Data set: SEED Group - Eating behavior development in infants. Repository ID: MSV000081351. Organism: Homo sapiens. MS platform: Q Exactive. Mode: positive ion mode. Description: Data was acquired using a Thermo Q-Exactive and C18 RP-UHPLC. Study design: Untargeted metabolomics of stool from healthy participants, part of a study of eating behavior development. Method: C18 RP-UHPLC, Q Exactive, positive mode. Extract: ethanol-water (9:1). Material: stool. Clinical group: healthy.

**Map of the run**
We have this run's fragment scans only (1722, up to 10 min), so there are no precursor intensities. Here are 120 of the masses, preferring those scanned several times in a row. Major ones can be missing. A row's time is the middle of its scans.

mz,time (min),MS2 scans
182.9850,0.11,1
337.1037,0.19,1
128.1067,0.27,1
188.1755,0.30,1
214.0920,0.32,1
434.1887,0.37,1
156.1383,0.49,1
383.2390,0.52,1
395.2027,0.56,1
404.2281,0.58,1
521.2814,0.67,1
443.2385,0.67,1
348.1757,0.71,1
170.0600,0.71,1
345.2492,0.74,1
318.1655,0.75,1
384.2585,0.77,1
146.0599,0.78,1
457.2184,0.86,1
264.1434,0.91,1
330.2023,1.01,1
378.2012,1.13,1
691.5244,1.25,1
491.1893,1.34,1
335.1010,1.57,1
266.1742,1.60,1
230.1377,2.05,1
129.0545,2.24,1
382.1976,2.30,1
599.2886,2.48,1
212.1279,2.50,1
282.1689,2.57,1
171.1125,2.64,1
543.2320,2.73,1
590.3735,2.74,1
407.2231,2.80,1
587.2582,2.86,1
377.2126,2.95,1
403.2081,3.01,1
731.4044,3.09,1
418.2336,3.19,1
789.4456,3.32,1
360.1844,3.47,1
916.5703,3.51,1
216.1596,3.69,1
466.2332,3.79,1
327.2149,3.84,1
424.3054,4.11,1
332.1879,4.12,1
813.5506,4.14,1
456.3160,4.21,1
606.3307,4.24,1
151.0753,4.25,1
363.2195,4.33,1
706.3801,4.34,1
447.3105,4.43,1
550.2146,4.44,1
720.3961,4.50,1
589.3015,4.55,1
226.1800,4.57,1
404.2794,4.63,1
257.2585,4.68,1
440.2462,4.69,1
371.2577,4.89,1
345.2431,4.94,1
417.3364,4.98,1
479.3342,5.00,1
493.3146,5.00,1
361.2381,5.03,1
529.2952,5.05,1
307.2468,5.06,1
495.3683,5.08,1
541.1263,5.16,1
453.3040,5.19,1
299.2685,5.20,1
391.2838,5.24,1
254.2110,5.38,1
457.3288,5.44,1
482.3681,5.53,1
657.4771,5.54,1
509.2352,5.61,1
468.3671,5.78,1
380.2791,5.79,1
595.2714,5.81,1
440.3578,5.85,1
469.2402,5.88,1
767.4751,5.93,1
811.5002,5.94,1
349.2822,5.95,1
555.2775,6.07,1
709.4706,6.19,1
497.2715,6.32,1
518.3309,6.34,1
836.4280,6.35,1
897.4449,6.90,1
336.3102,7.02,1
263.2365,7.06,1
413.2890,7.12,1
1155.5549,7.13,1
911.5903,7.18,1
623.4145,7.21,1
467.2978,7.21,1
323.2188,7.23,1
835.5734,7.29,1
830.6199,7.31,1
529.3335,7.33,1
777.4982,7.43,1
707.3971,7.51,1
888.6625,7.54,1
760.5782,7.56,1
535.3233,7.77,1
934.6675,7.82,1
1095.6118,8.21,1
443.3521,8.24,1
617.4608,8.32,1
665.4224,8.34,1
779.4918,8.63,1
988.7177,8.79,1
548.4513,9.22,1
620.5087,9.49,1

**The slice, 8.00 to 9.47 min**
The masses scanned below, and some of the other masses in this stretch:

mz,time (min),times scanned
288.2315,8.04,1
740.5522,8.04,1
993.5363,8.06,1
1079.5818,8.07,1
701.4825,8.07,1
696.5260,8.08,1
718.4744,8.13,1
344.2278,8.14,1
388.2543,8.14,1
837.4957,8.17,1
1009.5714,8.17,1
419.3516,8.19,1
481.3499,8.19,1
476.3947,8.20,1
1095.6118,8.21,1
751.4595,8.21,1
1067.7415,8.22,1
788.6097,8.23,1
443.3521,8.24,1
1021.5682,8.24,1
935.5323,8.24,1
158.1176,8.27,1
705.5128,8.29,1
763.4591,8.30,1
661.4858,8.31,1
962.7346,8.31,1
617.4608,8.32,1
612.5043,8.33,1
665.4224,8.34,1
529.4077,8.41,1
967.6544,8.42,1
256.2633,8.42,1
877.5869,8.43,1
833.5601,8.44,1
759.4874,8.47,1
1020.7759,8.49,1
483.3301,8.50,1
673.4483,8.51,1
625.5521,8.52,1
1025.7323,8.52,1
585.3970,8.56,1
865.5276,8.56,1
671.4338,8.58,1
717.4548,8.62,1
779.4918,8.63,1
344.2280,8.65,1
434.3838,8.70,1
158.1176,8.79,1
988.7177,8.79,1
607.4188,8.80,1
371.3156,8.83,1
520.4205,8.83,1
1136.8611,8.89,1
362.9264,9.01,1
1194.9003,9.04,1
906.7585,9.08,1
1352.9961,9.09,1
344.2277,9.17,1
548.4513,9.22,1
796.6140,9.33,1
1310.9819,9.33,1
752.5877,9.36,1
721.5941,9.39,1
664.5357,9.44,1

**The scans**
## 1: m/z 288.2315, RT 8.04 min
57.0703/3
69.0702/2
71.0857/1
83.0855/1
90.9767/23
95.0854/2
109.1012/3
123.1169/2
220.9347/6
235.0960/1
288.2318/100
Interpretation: Low-mass fragments fit 123.1169 C9H15+, 109.1012 C8H13+, 95.0854 C7H11+, 83.0855 C6H11+, 71.0857 C5H11+, 69.0702 C5H9+, 57.0703 C4H9+.

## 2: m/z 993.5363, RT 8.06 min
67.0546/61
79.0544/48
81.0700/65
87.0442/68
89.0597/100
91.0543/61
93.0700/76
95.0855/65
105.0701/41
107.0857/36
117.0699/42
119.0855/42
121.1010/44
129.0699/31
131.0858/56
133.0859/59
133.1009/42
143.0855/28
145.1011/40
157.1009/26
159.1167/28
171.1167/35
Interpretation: Best formula C52H80O18 as [M+H]+; not identified further.
Annotated peaks: 67.0546 C5H7+; 79.0544 C6H7+; 81.0700 C6H9+; 87.0442 C4H7O2+; 89.0597 C4H9O2+; 91.0543 C7H7+; 93.0700 C7H9+; 95.0855 C7H11+; 105.0701 C8H9+; 107.0857 C8H11+; 117.0699 C9H9+; 119.0855 C9H11+; 121.1010 C9H13+; 129.0699 C10H9+; 131.0858 C10H11+; 143.0855 C11H11+; 145.1011 C11H13+; 157.1009 C12H13+; 159.1167 C12H15+; 171.1167 C13H15+

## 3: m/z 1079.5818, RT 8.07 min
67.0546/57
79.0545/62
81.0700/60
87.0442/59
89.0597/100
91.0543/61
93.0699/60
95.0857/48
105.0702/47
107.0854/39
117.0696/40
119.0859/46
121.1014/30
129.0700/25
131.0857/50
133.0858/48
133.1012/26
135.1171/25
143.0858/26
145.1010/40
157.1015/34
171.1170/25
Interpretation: Low-mass fragments fit 171.1170 C13H15+, 157.1015 C12H13+, 145.1010 C11H13+, 143.0858 C11H11+, 135.1171 C10H15+, 131.0857 C10H11+, 129.0700 C10H9+, 121.1014 C9H13+, 119.0859 C9H11+, 117.0696 C9H9+, 107.0854 C8H11+, 105.0702 C8H9+, 95.0857 C7H11+, 93.0699 C7H9+, 91.0543 C7H7+, 89.0597 C4H9O2+, 87.0442 C4H7O2+, 81.0700 C6H9+, 79.0545 C6H7+, 67.0546 C5H7+.

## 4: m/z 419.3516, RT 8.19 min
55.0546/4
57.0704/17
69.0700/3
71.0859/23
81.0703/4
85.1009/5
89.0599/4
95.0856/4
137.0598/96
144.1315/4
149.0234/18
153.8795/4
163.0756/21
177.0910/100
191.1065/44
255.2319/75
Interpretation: Composition C27H47O3+; not identified further. Class: Prenol lipids.
Annotated peaks: 57.0704 C4H9+; 71.0859 C5H11+; 85.1009 C6H13+; 95.0856 C7H11+; 137.0598 C8H9O2+; 163.0756 C10H11O2+; 177.0910 C11H13O2+; 191.1065 C12H15O2+; 255.2319 C16H31O2+ (C11H16O lost)

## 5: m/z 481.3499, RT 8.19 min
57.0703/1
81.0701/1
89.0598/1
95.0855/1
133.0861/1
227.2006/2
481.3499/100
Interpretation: C26H50NaO6+; most likely C26H50O6 as [M+Na]+. No structure assigned. This ion alone may not settle the call.
Annotated peaks: 57.0703 C4H9+; 81.0701 C6H9+; 95.0855 C7H11+; 227.2006 C14H27O2+; 481.3499 precursor

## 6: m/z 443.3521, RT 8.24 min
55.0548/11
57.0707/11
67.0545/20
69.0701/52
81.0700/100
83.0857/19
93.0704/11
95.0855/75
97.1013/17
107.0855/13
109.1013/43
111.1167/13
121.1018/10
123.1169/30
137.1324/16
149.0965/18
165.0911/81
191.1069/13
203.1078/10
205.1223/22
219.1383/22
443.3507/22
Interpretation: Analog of FA 22:1; mass difference +104.0262, +C7H4O. Likely C29H46O3, observed as [M+H]+. The formula is firmer than the structure.
Annotated peaks: 55.0548 C4H7+; 57.0707 C4H9+; 67.0545 C5H7+; 69.0701 C5H9+; 81.0700 C6H9+; 83.0857 C6H11+; 93.0704 C7H9+; 95.0855 C7H11+; 97.1013 C7H13+; 107.0855 C8H11+; 109.1013 C8H13+; 111.1167 C8H15+; 121.1018 C9H13+; 123.1169 C9H15+; 137.1324 C10H17+; 443.3507 precursor

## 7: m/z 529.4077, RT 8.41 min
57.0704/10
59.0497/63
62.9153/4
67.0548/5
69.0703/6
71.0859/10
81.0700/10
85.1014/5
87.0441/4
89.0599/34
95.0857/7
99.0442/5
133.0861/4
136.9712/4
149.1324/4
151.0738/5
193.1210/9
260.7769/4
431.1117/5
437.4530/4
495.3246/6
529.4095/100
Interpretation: C28H58NaO7+; most likely C28H58O7 as [M+Na]+. No structure assigned. This ion alone may not settle the call.
Annotated peaks: 57.0704 C4H9+; 59.0497 C3H7O+; 67.0548 C5H7+; 69.0703 C5H9+; 71.0859 C5H11+; 81.0700 C6H9+; 85.1014 C6H13+; 87.0441 C4H7O2+; 95.0857 C7H11+; 99.0442 C5H7O2+; 149.1324 C11H17+; 529.4095 precursor

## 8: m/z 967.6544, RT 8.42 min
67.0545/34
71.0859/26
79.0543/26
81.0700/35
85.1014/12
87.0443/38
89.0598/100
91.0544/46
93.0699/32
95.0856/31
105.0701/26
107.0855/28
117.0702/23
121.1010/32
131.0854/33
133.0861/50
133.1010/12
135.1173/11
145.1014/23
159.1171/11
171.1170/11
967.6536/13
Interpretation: C48H96NaO17+; most likely C48H96O17 as [M+Na]+. No structure assigned. This ion alone may not settle the call.
Annotated peaks: 67.0545 C5H7+; 71.0859 C5H11+; 79.0543 C6H7+; 81.0700 C6H9+; 85.1014 C6H13+; 87.0443 C4H7O2+; 89.0598 C4H9O2+; 91.0544 C7H7+; 93.0699 C7H9+; 95.0856 C7H11+; 105.0701 C8H9+; 107.0855 C8H11+; 117.0702 C9H9+; 121.1010 C9H13+; 131.0854 C10H11+; 135.1173 C10H15+; 145.1014 C11H13+; 159.1171 C12H15+; 171.1170 C13H15+; 967.6536 precursor

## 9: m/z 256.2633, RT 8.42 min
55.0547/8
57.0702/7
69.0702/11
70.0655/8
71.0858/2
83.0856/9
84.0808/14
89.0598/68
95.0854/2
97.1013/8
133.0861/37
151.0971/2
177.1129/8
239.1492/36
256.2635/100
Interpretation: Best ion formula, uncertain: C16H34NO+. Much of the strong signal is not assigned to this ion.

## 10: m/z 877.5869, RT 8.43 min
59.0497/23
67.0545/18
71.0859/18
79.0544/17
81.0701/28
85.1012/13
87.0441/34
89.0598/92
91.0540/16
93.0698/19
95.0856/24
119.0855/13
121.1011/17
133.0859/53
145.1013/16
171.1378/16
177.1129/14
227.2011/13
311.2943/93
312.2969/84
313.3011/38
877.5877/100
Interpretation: Tentatively CCCCCCCCCCCC(=O)OCCOCCOCCOCCOCCOCCOCCOCCOCCOCCOCCOCCOC(=O)CCCCCCC or a related isomer (C44H86O15, [M+Na]+). This ion alone may not settle the call.
Annotated peaks: 59.0497 C3H7O+; 67.0545 C5H7+; 71.0859 C5H11+; 79.0544 C6H7+; 81.0701 C6H9+; 85.1012 C6H13+; 87.0441 C4H7O2+; 89.0598 C4H9O2+; 91.0540 C7H7+; 93.0698 C7H9+; 95.0856 C7H11+; 119.0855 C9H11+; 121.1011 C9H13+; 145.1013 C11H13+; 171.1378 C10H19O2+; 177.1129 C8H17O4+; 227.2011 C14H27O2+; 311.2943 C20H39O2+; 877.5877 precursor

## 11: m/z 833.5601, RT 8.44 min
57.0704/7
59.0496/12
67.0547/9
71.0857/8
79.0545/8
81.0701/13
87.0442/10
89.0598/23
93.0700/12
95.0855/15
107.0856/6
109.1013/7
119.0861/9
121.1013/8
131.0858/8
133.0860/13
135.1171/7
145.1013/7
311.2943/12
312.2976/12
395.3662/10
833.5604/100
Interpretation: C42H82NaO14+; most likely C42H82O14 as [M+Na]+. No structure assigned. This ion alone may not settle the call.
Annotated peaks: 57.0704 C4H9+; 59.0496 C3H7O+; 67.0547 C5H7+; 71.0857 C5H11+; 79.0545 C6H7+; 81.0701 C6H9+; 87.0442 C4H7O2+; 89.0598 C4H9O2+; 93.0700 C7H9+; 95.0855 C7H11+; 107.0856 C8H11+; 109.1013 C8H13+; 119.0861 C9H11+; 121.1013 C9H13+; 131.0858 C10H11+; 135.1171 C10H15+; 145.1013 C11H13+; 311.2943 C20H39O2+; 833.5604 precursor

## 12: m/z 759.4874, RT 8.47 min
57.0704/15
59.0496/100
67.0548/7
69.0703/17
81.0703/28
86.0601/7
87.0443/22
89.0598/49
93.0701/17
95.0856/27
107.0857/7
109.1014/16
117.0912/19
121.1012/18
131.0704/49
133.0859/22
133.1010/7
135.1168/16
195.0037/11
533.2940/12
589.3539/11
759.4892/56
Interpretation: Low-mass fragments fit 135.1168 C10H15+, 131.0704 C6H11O3+, 121.1012 C9H13+, 117.0912 C6H13O2+, 109.1014 C8H13+, 107.0857 C8H11+, 95.0856 C7H11+, 93.0701 C7H9+, 89.0598 C4H9O2+, 87.0443 C4H7O2+, 86.0601 C4H8NO+, 81.0703 C6H9+, 69.0703 C5H9+, 67.0548 C5H7+, 59.0496 C3H7O+, 57.0704 C4H9+.

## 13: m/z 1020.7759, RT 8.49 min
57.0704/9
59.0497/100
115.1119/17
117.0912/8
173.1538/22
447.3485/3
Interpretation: Low-mass fragments fit 173.1538 C10H21O2+, 117.0912 C6H13O2+, 115.1119 C7H15O+, 59.0497 C3H7O+, 57.0704 C4H9+.

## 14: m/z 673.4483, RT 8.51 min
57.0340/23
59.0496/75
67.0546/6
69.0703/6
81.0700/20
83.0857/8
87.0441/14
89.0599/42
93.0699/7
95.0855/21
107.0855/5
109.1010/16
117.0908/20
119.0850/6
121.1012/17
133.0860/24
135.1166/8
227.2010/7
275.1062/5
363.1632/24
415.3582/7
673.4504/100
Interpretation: Tentatively CCCCCCCCCCCCCCCCCC(=O)OCCOCCOCCOCCOCCOCCOCCOCC(=O)O or a related isomer (C34H66O11, [M+Na]+). This scan alone may not settle the call.
Annotated peaks: 57.0340 C3H5O+; 59.0496 C3H7O+; 67.0546 C5H7+; 69.0703 C5H9+; 81.0700 C6H9+; 83.0857 C6H11+; 87.0441 C4H7O2+; 89.0599 C4H9O2+; 93.0699 C7H9+; 95.0855 C7H11+; 107.0855 C8H11+; 109.1010 C8H13+; 117.0908 C6H13O2+; 119.0850 C9H11+; 121.1012 C9H13+; 135.1166 C10H15+; 227.2010 C14H27O2+; 673.4504 precursor

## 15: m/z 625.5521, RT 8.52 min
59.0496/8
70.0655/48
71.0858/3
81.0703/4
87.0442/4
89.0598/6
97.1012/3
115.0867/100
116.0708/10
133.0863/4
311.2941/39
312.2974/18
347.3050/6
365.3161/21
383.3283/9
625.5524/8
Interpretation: C37H73N2O5+; most likely C37H72N2O5 as [M+H]+. No structure assigned.
Annotated peaks: 59.0496 C3H7O+; 70.0655 C4H8N+; 87.0442 C4H7O2+; 115.0867 C5H11N2O+; 116.0708 C5H10NO2+; 311.2941 C20H39O2+; 365.3161 C22H41N2O2+; 383.3283 C22H43N2O3+; 625.5524 precursor
Candidates for C37H72N2O5 [M+H]+, with the chance of each: Ornithine-containing lipid, CC(C)CCCCCCCCCCCC(=O)OC(CCCCCCCCCCCC(C)C)CC(=O)NC(CCCN)C(=O)O: 0.15; CCCCCCCCCCCCCCC(CC(=O)NC(CCCN)C(=O)O)OC(=O)CCCCCCCCCCCC(C)C (in silico): 0.06; CCCCCCCCCCCCCCC(=O)OC(CCCCCCCCCCCCCC)CC(=O)NC(CCCN)C(=O)O (in silico): 0.03; none of these: 0.76

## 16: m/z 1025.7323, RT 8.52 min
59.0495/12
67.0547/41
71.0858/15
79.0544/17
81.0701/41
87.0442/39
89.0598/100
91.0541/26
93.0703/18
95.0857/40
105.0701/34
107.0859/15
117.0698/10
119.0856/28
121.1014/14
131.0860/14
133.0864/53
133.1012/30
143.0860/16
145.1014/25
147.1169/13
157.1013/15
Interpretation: Low-mass fragments fit 157.1013 C12H13+, 147.1169 C11H15+, 145.1014 C11H13+, 143.0860 C11H11+, 131.0860 C10H11+, 121.1014 C9H13+, 119.0856 C9H11+, 117.0698 C9H9+, 107.0859 C8H11+, 105.0701 C8H9+, 95.0857 C7H11+, 93.0703 C7H9+, 91.0541 C7H7+, 89.0598 C4H9O2+, 87.0442 C4H7O2+, 81.0701 C6H9+, 79.0544 C6H7+, 71.0858 C5H11+, 67.0547 C5H7+, 59.0495 C3H7O+.

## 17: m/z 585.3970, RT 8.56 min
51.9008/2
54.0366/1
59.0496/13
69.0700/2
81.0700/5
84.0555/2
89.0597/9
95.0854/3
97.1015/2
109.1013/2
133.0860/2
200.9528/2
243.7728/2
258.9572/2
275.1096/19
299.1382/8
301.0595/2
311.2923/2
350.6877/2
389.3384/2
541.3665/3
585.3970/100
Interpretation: Tentatively CCCCCCCCCCCCCCCCCC(=O)OCCOCCOCCOCCOCCOCC(=O)O or a related isomer (C30H58O9, [M+Na]+). This scan alone may not settle the call.
Annotated peaks: 59.0496 C3H7O+; 69.0700 C5H9+; 81.0700 C6H9+; 89.0597 C4H9O2+; 95.0854 C7H11+; 97.1015 C7H13+; 109.1013 C8H13+; 275.1096 C10H20NaO7+; 389.3384 C24H46NaO2+ (C6H12O7 lost); 585.3970 precursor

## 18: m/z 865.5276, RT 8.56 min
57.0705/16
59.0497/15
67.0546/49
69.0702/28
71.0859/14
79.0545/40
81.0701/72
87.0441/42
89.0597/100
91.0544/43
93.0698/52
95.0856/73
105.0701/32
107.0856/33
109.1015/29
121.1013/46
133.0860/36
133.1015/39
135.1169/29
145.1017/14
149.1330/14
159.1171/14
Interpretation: Low-mass fragments fit 159.1171 C12H15+, 149.1330 C11H17+, 145.1017 C11H13+, 135.1169 C10H15+, 121.1013 C9H13+, 109.1015 C8H13+, 107.0856 C8H11+, 105.0701 C8H9+, 95.0856 C7H11+, 93.0698 C7H9+, 91.0544 C7H7+, 89.0597 C4H9O2+, 87.0441 C4H7O2+, 81.0701 C6H9+, 79.0545 C6H7+, 71.0859 C5H11+, 69.0702 C5H9+, 67.0546 C5H7+, 59.0497 C3H7O+, 57.0705 C4H9+.

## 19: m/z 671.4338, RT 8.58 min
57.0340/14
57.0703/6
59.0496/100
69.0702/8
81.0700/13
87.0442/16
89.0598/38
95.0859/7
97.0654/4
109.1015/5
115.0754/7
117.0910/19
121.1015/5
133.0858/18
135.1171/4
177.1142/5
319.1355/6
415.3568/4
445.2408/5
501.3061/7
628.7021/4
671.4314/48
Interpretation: Low-mass fragments fit 121.1015 C9H13+, 117.0910 C6H13O2+, 115.0754 C6H11O2+, 95.0859 C7H11+, 89.0598 C4H9O2+, 87.0442 C4H7O2+, 81.0700 C6H9+, 69.0702 C5H9+, 59.0496 C3H7O+, 57.0703 C4H9+, 57.0340 C3H5O+.

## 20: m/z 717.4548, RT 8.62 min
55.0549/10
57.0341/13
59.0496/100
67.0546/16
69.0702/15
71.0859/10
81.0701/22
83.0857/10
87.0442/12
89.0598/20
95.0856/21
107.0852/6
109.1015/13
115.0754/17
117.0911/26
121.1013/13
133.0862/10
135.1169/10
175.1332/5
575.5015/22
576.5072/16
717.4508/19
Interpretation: Low-mass fragments fit 135.1169 C10H15+, 121.1013 C9H13+, 117.0911 C6H13O2+, 115.0754 C6H11O2+, 109.1015 C8H13+, 107.0852 C8H11+, 95.0856 C7H11+, 89.0598 C4H9O2+, 87.0442 C4H7O2+, 83.0857 C6H11+, 81.0701 C6H9+, 71.0859 C5H11+, 69.0702 C5H9+, 67.0546 C5H7+, 59.0496 C3H7O+, 57.0341 C3H5O+, 55.0549 C4H7+.

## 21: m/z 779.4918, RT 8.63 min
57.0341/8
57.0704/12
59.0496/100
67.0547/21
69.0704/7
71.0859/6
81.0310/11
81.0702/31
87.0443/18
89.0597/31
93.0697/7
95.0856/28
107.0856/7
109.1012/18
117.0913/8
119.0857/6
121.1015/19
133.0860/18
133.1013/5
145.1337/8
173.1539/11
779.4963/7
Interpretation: Low-mass fragments fit 173.1539 C10H21O2+, 145.1337 C7H17N2O+, 121.1015 C9H13+, 119.0857 C9H11+, 117.0913 C6H13O2+, 109.1012 C8H13+, 107.0856 C8H11+, 95.0856 C7H11+, 93.0697 C7H9+, 89.0597 C4H9O2+, 87.0443 C4H7O2+, 81.0702 C6H9+, 71.0859 C5H11+, 69.0704 C5H9+, 67.0547 C5H7+, 59.0496 C3H7O+, 57.0704 C4H9+, 57.0341 C3H5O+.

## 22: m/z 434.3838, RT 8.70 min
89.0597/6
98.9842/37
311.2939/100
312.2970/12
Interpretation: Composition C24H52NO5+; not identified further. Much of the strong signal is not assigned to this ion.

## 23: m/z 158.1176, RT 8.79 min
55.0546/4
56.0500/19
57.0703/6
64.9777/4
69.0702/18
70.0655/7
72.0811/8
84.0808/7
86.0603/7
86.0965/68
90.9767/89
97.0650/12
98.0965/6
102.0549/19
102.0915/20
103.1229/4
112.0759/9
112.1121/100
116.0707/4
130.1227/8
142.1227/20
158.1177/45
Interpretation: C8H16NO2+; most likely C8H15NO2 as [M+H]+. No structure assigned.
Annotated peaks: 56.0500 C3H6N+ (C5H10O2 lost); 57.0703 C4H9+ (C4H7NO2 lost); 69.0702 C5H9+ (C3H7NO2 lost); 70.0655 C4H8N+ (C4H8O2 lost); 72.0811 C4H10N+ (C4H6O2 lost); 84.0808 C5H10N+ (C3H6O2 lost); 86.0603 C4H8NO+ (C4H8O lost); 86.0965 C5H12N+ (C3H4O2 lost); 97.0650 C6H9O+ (C2H7NO lost); 98.0965 C6H12N+ (C2H4O2 lost); 102.0549 C4H8NO2+ (C4H8 lost); 102.0915 C5H12NO+ (C3H4O lost); 112.0759 C6H10NO+ (C2H6O lost); 112.1121 C7H14N+ (CH2O2 lost); 130.1227 C7H16NO+ (CO lost); 158.1177 precursor
Candidates for C8H15NO2 [M+H]+, with the chance of each: 2-(ethenylamino)-4-methylpentanoic acid, C=CNC(CC(C)C)C(=O)O: 0.07; 2-methyl-4-(2-methylpropyl)-1,3-oxazolidin-5-one, CC(C)CC1NC(C)OC1=O: 0.07; none of these: 0.86

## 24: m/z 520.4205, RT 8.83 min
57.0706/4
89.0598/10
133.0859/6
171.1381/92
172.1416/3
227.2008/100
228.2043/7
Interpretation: Composition C28H58NO7+; not identified further.
Annotated peaks: 57.0706 C4H9+; 171.1381 C10H19O2+; 227.2008 C14H27O2+

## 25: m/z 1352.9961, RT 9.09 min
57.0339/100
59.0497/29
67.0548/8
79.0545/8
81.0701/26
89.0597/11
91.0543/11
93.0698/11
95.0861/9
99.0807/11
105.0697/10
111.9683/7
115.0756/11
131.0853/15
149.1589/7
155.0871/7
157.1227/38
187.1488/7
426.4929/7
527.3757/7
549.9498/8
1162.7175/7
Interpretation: Low-mass fragments fit 157.1227 C9H17O2+, 131.0853 C10H11+, 115.0756 C6H11O2+, 105.0697 C8H9+, 99.0807 C6H11O+, 95.0861 C7H11+, 93.0698 C7H9+, 91.0543 C7H7+, 89.0597 C4H9O2+, 81.0701 C6H9+, 79.0545 C6H7+, 67.0548 C5H7+, 59.0497 C3H7O+, 57.0339 C3H5O+.

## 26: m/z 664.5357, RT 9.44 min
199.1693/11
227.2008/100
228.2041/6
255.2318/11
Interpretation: C36H74NO9+; most likely C36H70O9 as [M+NH4]+. No structure assigned.
Annotated peaks: 199.1693 C12H23O2+; 227.2008 C14H27O2+; 255.2318 C16H31O2+

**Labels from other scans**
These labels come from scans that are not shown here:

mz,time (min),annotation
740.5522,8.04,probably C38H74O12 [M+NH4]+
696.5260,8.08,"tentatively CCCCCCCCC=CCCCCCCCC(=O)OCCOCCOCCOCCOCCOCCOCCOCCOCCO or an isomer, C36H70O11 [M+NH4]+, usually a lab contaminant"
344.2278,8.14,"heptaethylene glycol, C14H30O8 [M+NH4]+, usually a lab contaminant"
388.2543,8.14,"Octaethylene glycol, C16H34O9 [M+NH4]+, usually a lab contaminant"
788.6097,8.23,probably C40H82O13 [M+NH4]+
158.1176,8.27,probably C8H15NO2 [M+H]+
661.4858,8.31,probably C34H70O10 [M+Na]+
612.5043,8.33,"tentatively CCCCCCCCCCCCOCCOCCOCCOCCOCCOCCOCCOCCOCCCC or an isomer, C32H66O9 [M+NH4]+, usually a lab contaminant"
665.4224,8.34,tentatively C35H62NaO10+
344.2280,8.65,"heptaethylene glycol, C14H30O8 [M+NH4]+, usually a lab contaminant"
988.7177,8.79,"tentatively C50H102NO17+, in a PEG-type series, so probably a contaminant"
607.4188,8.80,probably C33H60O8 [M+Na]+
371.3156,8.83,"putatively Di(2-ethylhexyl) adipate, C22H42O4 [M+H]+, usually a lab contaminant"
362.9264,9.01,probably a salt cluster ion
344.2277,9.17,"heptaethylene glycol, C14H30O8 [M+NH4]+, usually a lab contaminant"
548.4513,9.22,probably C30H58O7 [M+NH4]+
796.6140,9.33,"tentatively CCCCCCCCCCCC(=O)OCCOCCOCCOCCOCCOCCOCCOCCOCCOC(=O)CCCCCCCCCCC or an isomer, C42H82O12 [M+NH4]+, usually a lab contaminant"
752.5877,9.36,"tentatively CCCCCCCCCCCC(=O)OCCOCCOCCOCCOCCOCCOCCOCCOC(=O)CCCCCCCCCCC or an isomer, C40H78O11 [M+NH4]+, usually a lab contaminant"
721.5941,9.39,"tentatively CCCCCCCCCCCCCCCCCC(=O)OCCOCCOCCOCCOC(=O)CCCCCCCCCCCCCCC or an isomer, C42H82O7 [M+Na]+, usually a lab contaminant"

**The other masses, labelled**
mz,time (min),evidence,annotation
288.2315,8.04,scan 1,unassigned
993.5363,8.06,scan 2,probably C52H80O18 [M+H]+
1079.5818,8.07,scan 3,unassigned
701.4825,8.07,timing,"probably [M+Na]+ of the molecule that gives 696.5260 (C36H70O11), usually a lab contaminant"
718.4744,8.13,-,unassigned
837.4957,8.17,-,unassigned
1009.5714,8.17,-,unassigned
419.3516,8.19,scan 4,C27H47O3+
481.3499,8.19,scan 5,probably C26H50O6 [M+Na]+
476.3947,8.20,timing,probably [M+NH4]+ of the molecule that gives 481.3499 (C26H50O6)
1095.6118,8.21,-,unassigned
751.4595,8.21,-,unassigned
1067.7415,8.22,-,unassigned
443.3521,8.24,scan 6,probably C29H46O3 [M+H]+
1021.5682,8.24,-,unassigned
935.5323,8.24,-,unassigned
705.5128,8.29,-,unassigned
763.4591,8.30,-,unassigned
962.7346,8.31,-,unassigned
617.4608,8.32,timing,"probably [M+Na]+ of the molecule that gives 612.5043 (tentatively CCCCCCCCCCCCOCCOCCOCCOCCOCCOCCOCCOCCOCCCC or an isomer), usually a lab contaminant"
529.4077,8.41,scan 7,probably C28H58O7 [M+Na]+
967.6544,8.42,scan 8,probably C48H96O17 [M+Na]+
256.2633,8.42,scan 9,tentatively C16H34NO+ (the spectrum may be mixed)
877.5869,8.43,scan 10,"tentatively CCCCCCCCCCCC(=O)OCCOCCOCCOCCOCCOCCOCCOCCOCCOCCOCCOCCOC(=O)CCCCCCC or an isomer, C44H86O15 [M+Na]+, usually a lab contaminant"
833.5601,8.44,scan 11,probably C42H82O14 [M+Na]+
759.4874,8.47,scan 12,unassigned
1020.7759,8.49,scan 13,unassigned
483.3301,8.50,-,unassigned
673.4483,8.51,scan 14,"tentatively CCCCCCCCCCCCCCCCCC(=O)OCCOCCOCCOCCOCCOCCOCCOCC(=O)O or an isomer, C34H66O11 [M+Na]+, usually a lab contaminant"
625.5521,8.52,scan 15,probably C37H72N2O5 [M+H]+
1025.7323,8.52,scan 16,unassigned
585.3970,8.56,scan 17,"tentatively CCCCCCCCCCCCCCCCCC(=O)OCCOCCOCCOCCOCCOCC(=O)O or an isomer, C30H58O9 [M+Na]+, usually a lab contaminant"
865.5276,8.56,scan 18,unassigned
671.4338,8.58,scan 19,unassigned
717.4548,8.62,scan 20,unassigned
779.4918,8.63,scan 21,unassigned
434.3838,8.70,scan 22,probably C24H52NO5+ (the spectrum may be mixed)
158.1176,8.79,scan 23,probably C8H15NO2 [M+H]+
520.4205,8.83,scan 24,C28H58NO7+
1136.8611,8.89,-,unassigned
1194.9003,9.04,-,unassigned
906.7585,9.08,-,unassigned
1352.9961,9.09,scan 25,unassigned
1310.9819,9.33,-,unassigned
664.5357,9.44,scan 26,probably C36H70O9 [M+NH4]+

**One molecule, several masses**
- At 8.08 min, 2 masses probably come from one molecule, tentatively CCCCCCCCC=CCCCCCCCC(=O)OCCOCCOCCOCCOCCOCCOCCOCCOCCO or an isomer (C36H70O11), usually a lab contaminant: 696.5260 [M+NH4]+ and 701.4825 [M+Na]+.
- At 8.19 min, 2 masses probably come from one molecule, C26H50O6: 481.3499 [M+Na]+ and 476.3947 [M+NH4]+.
- At 8.33 min, 2 masses probably come from one molecule, tentatively CCCCCCCCCCCCOCCOCCOCCOCCOCCOCCOCCOCCOCCCC or an isomer (C32H66O9), usually a lab contaminant: 612.5043 [M+NH4]+ and 617.4608 [M+Na]+.